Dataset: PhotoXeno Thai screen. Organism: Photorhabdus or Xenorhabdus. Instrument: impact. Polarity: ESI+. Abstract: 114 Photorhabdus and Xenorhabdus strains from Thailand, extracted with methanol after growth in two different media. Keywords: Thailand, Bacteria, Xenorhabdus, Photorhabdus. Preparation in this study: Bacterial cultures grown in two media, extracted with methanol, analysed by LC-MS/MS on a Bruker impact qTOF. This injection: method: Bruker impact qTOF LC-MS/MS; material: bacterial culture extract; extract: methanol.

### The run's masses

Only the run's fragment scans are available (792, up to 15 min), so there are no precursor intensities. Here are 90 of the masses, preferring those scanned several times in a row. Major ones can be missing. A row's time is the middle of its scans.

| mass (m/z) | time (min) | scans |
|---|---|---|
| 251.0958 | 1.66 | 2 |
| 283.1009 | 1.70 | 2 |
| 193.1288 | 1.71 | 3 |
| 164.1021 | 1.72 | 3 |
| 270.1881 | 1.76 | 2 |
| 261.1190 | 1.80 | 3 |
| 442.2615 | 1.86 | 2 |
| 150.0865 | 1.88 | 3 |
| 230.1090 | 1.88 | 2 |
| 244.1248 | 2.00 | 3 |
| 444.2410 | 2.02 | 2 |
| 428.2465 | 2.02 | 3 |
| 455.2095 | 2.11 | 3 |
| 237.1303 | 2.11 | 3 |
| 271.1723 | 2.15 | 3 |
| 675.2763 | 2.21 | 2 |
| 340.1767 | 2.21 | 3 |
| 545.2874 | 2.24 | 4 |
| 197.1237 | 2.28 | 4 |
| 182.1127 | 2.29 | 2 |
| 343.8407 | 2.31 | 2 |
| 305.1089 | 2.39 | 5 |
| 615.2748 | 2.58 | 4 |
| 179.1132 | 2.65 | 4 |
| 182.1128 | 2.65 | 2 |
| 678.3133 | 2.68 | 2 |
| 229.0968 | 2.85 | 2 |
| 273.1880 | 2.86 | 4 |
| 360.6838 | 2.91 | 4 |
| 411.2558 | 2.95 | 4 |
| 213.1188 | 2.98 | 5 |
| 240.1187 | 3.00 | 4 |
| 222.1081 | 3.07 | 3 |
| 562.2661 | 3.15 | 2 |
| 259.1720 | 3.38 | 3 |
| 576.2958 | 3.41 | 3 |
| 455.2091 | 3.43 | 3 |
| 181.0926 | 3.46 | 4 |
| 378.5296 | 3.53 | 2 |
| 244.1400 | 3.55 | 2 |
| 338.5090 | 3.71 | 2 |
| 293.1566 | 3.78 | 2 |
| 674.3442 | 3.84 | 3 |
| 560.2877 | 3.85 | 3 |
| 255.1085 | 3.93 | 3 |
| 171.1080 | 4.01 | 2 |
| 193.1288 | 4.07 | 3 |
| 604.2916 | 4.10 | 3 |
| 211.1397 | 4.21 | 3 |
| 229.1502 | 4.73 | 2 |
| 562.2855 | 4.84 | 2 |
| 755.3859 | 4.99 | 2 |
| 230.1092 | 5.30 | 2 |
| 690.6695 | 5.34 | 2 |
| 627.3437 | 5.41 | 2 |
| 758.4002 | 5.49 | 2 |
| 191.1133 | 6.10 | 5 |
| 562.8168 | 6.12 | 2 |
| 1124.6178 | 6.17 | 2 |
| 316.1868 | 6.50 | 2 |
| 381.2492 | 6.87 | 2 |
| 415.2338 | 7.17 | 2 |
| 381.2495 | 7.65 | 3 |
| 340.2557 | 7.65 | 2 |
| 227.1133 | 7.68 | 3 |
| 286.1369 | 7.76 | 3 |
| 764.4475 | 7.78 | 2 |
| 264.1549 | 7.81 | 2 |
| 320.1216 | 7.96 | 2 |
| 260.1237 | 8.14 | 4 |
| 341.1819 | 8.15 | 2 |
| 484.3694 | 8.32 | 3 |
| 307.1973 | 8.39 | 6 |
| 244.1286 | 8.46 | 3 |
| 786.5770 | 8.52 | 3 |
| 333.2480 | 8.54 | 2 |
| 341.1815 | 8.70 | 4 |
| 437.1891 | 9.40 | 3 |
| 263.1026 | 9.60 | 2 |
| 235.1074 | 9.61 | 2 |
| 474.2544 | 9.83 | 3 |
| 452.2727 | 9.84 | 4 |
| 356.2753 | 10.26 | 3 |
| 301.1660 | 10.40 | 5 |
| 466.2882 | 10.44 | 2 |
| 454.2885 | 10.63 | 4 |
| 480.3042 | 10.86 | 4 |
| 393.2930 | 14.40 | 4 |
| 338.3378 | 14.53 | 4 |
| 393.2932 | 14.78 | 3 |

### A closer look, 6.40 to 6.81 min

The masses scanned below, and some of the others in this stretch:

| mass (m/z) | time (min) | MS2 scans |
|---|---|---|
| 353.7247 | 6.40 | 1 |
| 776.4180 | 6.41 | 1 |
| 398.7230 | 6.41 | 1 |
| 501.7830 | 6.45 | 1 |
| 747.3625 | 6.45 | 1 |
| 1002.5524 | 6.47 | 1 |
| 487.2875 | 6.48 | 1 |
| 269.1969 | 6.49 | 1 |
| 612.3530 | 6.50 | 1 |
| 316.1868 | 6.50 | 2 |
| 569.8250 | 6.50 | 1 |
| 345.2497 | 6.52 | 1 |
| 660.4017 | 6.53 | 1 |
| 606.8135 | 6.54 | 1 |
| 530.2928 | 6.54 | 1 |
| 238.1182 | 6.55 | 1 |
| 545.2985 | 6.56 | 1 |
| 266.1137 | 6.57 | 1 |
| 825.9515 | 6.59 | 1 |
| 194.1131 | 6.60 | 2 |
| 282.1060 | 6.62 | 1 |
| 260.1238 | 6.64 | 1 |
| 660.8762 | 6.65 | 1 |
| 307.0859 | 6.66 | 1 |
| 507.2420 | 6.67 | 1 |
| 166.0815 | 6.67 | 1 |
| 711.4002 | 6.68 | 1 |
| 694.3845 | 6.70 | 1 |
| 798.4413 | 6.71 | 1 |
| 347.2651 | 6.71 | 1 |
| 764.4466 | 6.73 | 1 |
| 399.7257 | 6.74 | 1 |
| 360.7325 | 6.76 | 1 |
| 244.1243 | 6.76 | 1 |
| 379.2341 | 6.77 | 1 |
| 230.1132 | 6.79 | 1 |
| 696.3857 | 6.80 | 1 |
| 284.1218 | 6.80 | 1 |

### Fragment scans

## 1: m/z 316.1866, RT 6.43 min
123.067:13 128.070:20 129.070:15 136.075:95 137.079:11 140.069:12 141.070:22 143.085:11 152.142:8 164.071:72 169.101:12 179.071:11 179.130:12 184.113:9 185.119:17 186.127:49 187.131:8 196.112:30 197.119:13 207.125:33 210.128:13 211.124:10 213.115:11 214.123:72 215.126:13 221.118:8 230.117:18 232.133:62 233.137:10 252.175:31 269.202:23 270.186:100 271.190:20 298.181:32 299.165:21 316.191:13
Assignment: Candidate ion formulas, none certain: C19H26NO3+ 0.39. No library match.

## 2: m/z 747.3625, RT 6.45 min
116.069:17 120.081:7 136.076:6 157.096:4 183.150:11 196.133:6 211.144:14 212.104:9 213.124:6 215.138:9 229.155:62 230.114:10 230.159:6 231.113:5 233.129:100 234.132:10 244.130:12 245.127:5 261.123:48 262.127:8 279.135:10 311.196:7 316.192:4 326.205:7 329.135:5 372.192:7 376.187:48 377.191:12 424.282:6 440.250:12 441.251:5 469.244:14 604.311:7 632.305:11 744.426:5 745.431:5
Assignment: Likely formula C39H50N6O9 ([M+H]+, ion C39H51N6O9+). This scan alone may not settle the call. (p = 0.84).
Peak formulas, by exact mass:
  632.305: C34H42N5O7+
  245.127: C14H17N2O2+
  231.113: C13H15N2O2+
  215.138: C10H19N2O3+
  211.144: C11H19N2O2+
  196.133: C11H18NO2+
  183.150: C10H19N2O+
  157.096: C7H13N2O2+
  136.076: C8H10NO+
  116.069: C5H10NO2+

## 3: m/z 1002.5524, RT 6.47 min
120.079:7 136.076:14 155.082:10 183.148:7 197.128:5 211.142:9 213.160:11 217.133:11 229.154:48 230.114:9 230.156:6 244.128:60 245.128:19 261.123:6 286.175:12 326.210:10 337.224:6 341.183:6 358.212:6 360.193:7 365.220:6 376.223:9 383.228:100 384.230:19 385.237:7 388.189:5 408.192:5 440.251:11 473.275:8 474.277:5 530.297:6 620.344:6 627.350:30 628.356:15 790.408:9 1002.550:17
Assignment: Likely formula C52H75N9O11 ([M+H]+, ion C52H76N9O11+). (p = 0.83).
Peak formulas, by exact mass:
  1002.550: C52H76N9O11+ (precursor)
  229.154: C11H21N2O3+
  217.133: C13H17N2O+
  213.160: C11H21N2O2+
  197.128: C10H17N2O2+
  183.148: C10H19N2O+
  155.082: C7H11N2O2+
  136.076: C8H10NO+

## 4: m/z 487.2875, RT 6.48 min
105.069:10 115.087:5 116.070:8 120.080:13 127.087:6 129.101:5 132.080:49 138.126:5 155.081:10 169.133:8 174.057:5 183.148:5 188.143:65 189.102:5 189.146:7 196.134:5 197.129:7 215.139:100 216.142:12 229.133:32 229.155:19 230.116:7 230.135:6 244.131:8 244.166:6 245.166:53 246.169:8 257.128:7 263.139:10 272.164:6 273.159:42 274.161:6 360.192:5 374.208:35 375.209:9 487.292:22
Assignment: Likely formula C26H38N4O5 ([M+H]+, ion C26H39N4O5+). (p = 0.75).
Peak formulas, by exact mass:
  487.292: C26H39N4O5+ (precursor)
  273.159: C16H21N2O2+
  272.164: C17H22NO2+
  257.128: C15H17N2O2+
  245.166: C15H21N2O+
  230.116: C14H16NO2+
  229.133: C14H17N2O+
  215.139: C10H19N2O3+
  196.134: C11H18NO2+
  189.102: C11H13N2O+
  188.143: C13H18N+
  183.148: C10H19N2O+
  169.133: C9H17N2O+
  155.081: C7H11N2O2+
  138.126: C9H16N+
  132.080: C9H10N+
  129.101: C6H13N2O+
  127.087: C6H11N2O+
  116.070: C5H10NO2+
  115.087: C5H11N2O+
  105.069: C8H9+

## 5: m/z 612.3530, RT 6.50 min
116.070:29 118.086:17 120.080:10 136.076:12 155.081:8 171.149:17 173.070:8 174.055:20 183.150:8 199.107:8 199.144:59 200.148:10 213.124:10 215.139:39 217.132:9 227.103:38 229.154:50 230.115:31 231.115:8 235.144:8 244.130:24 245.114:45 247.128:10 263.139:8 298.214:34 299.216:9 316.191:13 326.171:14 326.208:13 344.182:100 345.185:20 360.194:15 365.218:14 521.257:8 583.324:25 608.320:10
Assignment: Low-mass fragments fit 118.086 C5H12NO2+, 116.070 C5H10NO2+. Formula: undetermined. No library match.

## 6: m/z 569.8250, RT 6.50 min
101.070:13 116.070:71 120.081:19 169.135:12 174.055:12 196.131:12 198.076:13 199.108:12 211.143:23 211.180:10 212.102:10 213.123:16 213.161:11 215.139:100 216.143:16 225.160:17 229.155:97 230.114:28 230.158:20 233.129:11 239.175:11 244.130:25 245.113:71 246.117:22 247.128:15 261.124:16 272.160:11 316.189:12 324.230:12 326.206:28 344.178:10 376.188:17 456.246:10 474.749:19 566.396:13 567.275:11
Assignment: Low-mass fragments fit 116.070 C5H10NO2+, 101.070 C4H9N2O+. Formula: undetermined. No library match.

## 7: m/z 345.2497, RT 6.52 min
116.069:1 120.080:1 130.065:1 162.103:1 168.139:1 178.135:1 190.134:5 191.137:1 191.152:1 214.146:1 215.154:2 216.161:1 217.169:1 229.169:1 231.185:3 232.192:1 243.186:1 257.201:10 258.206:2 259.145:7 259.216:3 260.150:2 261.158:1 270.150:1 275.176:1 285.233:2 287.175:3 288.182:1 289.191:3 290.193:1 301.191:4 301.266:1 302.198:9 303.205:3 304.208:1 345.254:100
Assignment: Low-mass fragments fit 116.069 C5H10NO2+. Candidate ion formulas, none certain: C21H33N2O2+ 0.25. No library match.

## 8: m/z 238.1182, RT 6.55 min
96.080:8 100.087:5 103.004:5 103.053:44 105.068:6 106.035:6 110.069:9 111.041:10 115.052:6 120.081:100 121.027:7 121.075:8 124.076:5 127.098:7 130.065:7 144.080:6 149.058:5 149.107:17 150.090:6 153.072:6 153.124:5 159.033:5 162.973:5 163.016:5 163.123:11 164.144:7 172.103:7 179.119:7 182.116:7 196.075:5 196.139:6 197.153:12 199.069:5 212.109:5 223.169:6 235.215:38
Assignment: Low-mass fragments fit 130.065 C9H8N+. Formula: undetermined. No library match.

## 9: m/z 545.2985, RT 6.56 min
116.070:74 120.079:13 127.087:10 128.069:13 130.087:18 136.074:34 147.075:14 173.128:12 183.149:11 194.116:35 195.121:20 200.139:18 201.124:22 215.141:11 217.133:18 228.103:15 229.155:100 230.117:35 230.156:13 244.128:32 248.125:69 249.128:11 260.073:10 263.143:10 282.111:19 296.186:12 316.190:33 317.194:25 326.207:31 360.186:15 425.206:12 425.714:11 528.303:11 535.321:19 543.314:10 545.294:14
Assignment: Low-mass fragments fit 130.087 C6H12NO2+, 127.087 C6H11N2O+, 116.070 C5H10NO2+. Formula: undetermined. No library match.

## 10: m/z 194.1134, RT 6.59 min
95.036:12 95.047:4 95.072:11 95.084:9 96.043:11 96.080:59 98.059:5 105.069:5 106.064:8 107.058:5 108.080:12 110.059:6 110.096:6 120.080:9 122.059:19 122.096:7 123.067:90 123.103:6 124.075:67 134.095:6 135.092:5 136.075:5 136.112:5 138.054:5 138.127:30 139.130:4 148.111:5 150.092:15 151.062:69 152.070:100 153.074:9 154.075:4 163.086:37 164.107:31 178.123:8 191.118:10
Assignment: Likely formula C11H15NO2 ([M+H]+, ion C11H16NO2+). (p = 0.80).
Peak formulas, by exact mass:
  164.107: C10H14NO+ loss of CH2O
  152.070: C8H10NO2+ loss of C3H6
  150.092: C9H12NO+ loss of C2H4O
  148.111: C10H14N+ loss of CH2O2
  138.127: C9H16N+ loss of C2O2
  138.054: C7H8NO2+ loss of C4H8
  136.112: C9H14N+ loss of C2H2O2
  136.075: C8H10NO+ loss of C3H6O
  134.095: C9H12N+ loss of C2H4O2
  124.075: C7H10NO+ loss of C4H6O
  122.096: C8H12N+ loss of C3H4O2
  122.059: C7H8NO+ loss of C4H8O
  110.096: C7H12N+ loss of C4H4O2
  110.059: C6H8NO+ loss of C5H8O
  108.080: C7H10N+ loss of C4H6O2
  106.064: C7H8N+ loss of C4H8O2
  105.069: C8H9+ loss of C3H7NO2
  98.059: C5H8NO+ loss of C6H8O
  96.080: C6H10N+ loss of C5H6O2
  96.043: C5H6NO+ loss of C6H10O
  95.084: C7H11+ loss of C4H5NO2

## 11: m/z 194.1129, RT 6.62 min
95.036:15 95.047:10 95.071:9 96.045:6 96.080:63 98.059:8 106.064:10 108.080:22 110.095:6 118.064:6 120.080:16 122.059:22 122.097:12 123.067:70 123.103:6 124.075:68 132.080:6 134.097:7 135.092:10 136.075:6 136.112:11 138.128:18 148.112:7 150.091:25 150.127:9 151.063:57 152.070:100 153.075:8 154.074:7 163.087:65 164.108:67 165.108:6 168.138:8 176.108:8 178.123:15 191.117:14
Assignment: Formula: undetermined. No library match.

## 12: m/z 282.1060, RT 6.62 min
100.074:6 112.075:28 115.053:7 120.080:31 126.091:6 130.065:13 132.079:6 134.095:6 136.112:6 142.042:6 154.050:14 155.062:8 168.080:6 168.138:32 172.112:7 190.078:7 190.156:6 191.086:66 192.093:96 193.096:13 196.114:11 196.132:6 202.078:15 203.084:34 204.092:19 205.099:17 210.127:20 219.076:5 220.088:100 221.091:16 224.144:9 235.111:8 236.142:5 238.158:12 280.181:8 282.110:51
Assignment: Likely calcium adduct ion: CaC12H22N2OS+. (p = 0.64)

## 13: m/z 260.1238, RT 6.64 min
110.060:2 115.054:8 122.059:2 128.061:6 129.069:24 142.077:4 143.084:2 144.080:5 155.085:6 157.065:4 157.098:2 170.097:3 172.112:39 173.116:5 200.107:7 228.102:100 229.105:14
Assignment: Candidate ion formulas, none certain: C15H18NO3+ 0.24. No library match.

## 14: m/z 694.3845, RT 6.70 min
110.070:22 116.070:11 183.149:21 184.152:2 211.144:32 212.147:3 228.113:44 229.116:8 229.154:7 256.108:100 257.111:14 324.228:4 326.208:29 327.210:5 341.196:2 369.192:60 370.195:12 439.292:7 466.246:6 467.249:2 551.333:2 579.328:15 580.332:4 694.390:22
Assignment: Low-mass fragments fit 116.070 C5H10NO2+. Formula: undetermined. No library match.

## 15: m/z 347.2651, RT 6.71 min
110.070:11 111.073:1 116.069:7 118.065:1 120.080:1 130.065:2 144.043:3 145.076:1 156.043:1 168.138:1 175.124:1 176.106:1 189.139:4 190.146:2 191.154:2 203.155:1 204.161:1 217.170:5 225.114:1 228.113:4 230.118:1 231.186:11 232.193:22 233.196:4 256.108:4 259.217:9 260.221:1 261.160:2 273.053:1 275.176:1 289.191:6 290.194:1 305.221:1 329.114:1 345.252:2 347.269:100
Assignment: Low-mass fragments fit 116.069 C5H10NO2+. Candidate ion formulas, none certain: C21H35N2O2+ 0.19. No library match.

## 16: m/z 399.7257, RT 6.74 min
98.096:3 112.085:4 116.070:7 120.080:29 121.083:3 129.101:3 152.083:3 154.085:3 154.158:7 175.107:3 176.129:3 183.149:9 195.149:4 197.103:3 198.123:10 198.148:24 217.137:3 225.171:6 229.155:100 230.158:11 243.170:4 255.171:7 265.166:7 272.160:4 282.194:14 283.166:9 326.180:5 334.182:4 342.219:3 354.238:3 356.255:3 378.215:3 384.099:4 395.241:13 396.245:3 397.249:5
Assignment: Low-mass fragments fit 154.158 C10H20N+, 116.070 C5H10NO2+. Formula: undetermined. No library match.

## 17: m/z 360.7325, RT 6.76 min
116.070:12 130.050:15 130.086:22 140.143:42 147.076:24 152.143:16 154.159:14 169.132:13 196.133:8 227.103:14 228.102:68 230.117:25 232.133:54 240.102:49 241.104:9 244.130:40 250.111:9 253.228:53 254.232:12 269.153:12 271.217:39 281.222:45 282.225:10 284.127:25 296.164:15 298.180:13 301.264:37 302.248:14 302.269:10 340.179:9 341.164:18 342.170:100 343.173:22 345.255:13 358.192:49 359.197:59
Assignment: Low-mass fragments fit 154.159 C10H20N+, 140.143 C9H18N+, 116.070 C5H10NO2+. Formula: undetermined. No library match.

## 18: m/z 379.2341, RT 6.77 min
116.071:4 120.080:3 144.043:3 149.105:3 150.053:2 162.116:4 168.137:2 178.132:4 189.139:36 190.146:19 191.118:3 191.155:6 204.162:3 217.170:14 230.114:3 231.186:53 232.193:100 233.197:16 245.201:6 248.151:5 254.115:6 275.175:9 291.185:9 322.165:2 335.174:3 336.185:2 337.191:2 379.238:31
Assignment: Candidate ion formulas, none certain: C24H31N2O2+ 0.32. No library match.

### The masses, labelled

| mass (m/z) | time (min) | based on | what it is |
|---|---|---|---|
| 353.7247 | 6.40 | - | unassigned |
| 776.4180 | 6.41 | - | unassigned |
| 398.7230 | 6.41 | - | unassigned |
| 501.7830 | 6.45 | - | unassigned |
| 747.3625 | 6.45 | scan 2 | probably C39H50N6O9 [M+H]+ |
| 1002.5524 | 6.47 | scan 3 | probably C52H75N9O11 [M+H]+ |
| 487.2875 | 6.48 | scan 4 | probably C26H38N4O5 [M+H]+ |
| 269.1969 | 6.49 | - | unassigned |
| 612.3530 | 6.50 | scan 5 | unassigned |
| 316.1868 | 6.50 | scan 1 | unassigned |
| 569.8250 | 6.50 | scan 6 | unassigned |
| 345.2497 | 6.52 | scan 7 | unassigned |
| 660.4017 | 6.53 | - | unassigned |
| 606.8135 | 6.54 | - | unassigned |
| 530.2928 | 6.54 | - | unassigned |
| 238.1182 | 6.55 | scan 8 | unassigned |
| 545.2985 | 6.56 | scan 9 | unassigned |
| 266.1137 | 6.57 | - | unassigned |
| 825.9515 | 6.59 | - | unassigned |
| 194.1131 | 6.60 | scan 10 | probably C11H15NO2 [M+H]+ |
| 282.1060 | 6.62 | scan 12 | probably a calcium adduct ion |
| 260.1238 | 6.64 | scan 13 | unassigned |
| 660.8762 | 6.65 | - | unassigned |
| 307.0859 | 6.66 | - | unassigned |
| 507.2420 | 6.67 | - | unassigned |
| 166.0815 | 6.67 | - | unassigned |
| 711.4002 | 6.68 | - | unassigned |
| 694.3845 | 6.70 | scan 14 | unassigned |
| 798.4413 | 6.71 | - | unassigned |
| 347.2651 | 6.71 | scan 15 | unassigned |
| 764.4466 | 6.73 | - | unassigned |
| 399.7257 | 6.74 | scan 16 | unassigned |
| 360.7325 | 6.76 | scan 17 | unassigned |
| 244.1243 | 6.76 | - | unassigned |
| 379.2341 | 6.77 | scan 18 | unassigned |
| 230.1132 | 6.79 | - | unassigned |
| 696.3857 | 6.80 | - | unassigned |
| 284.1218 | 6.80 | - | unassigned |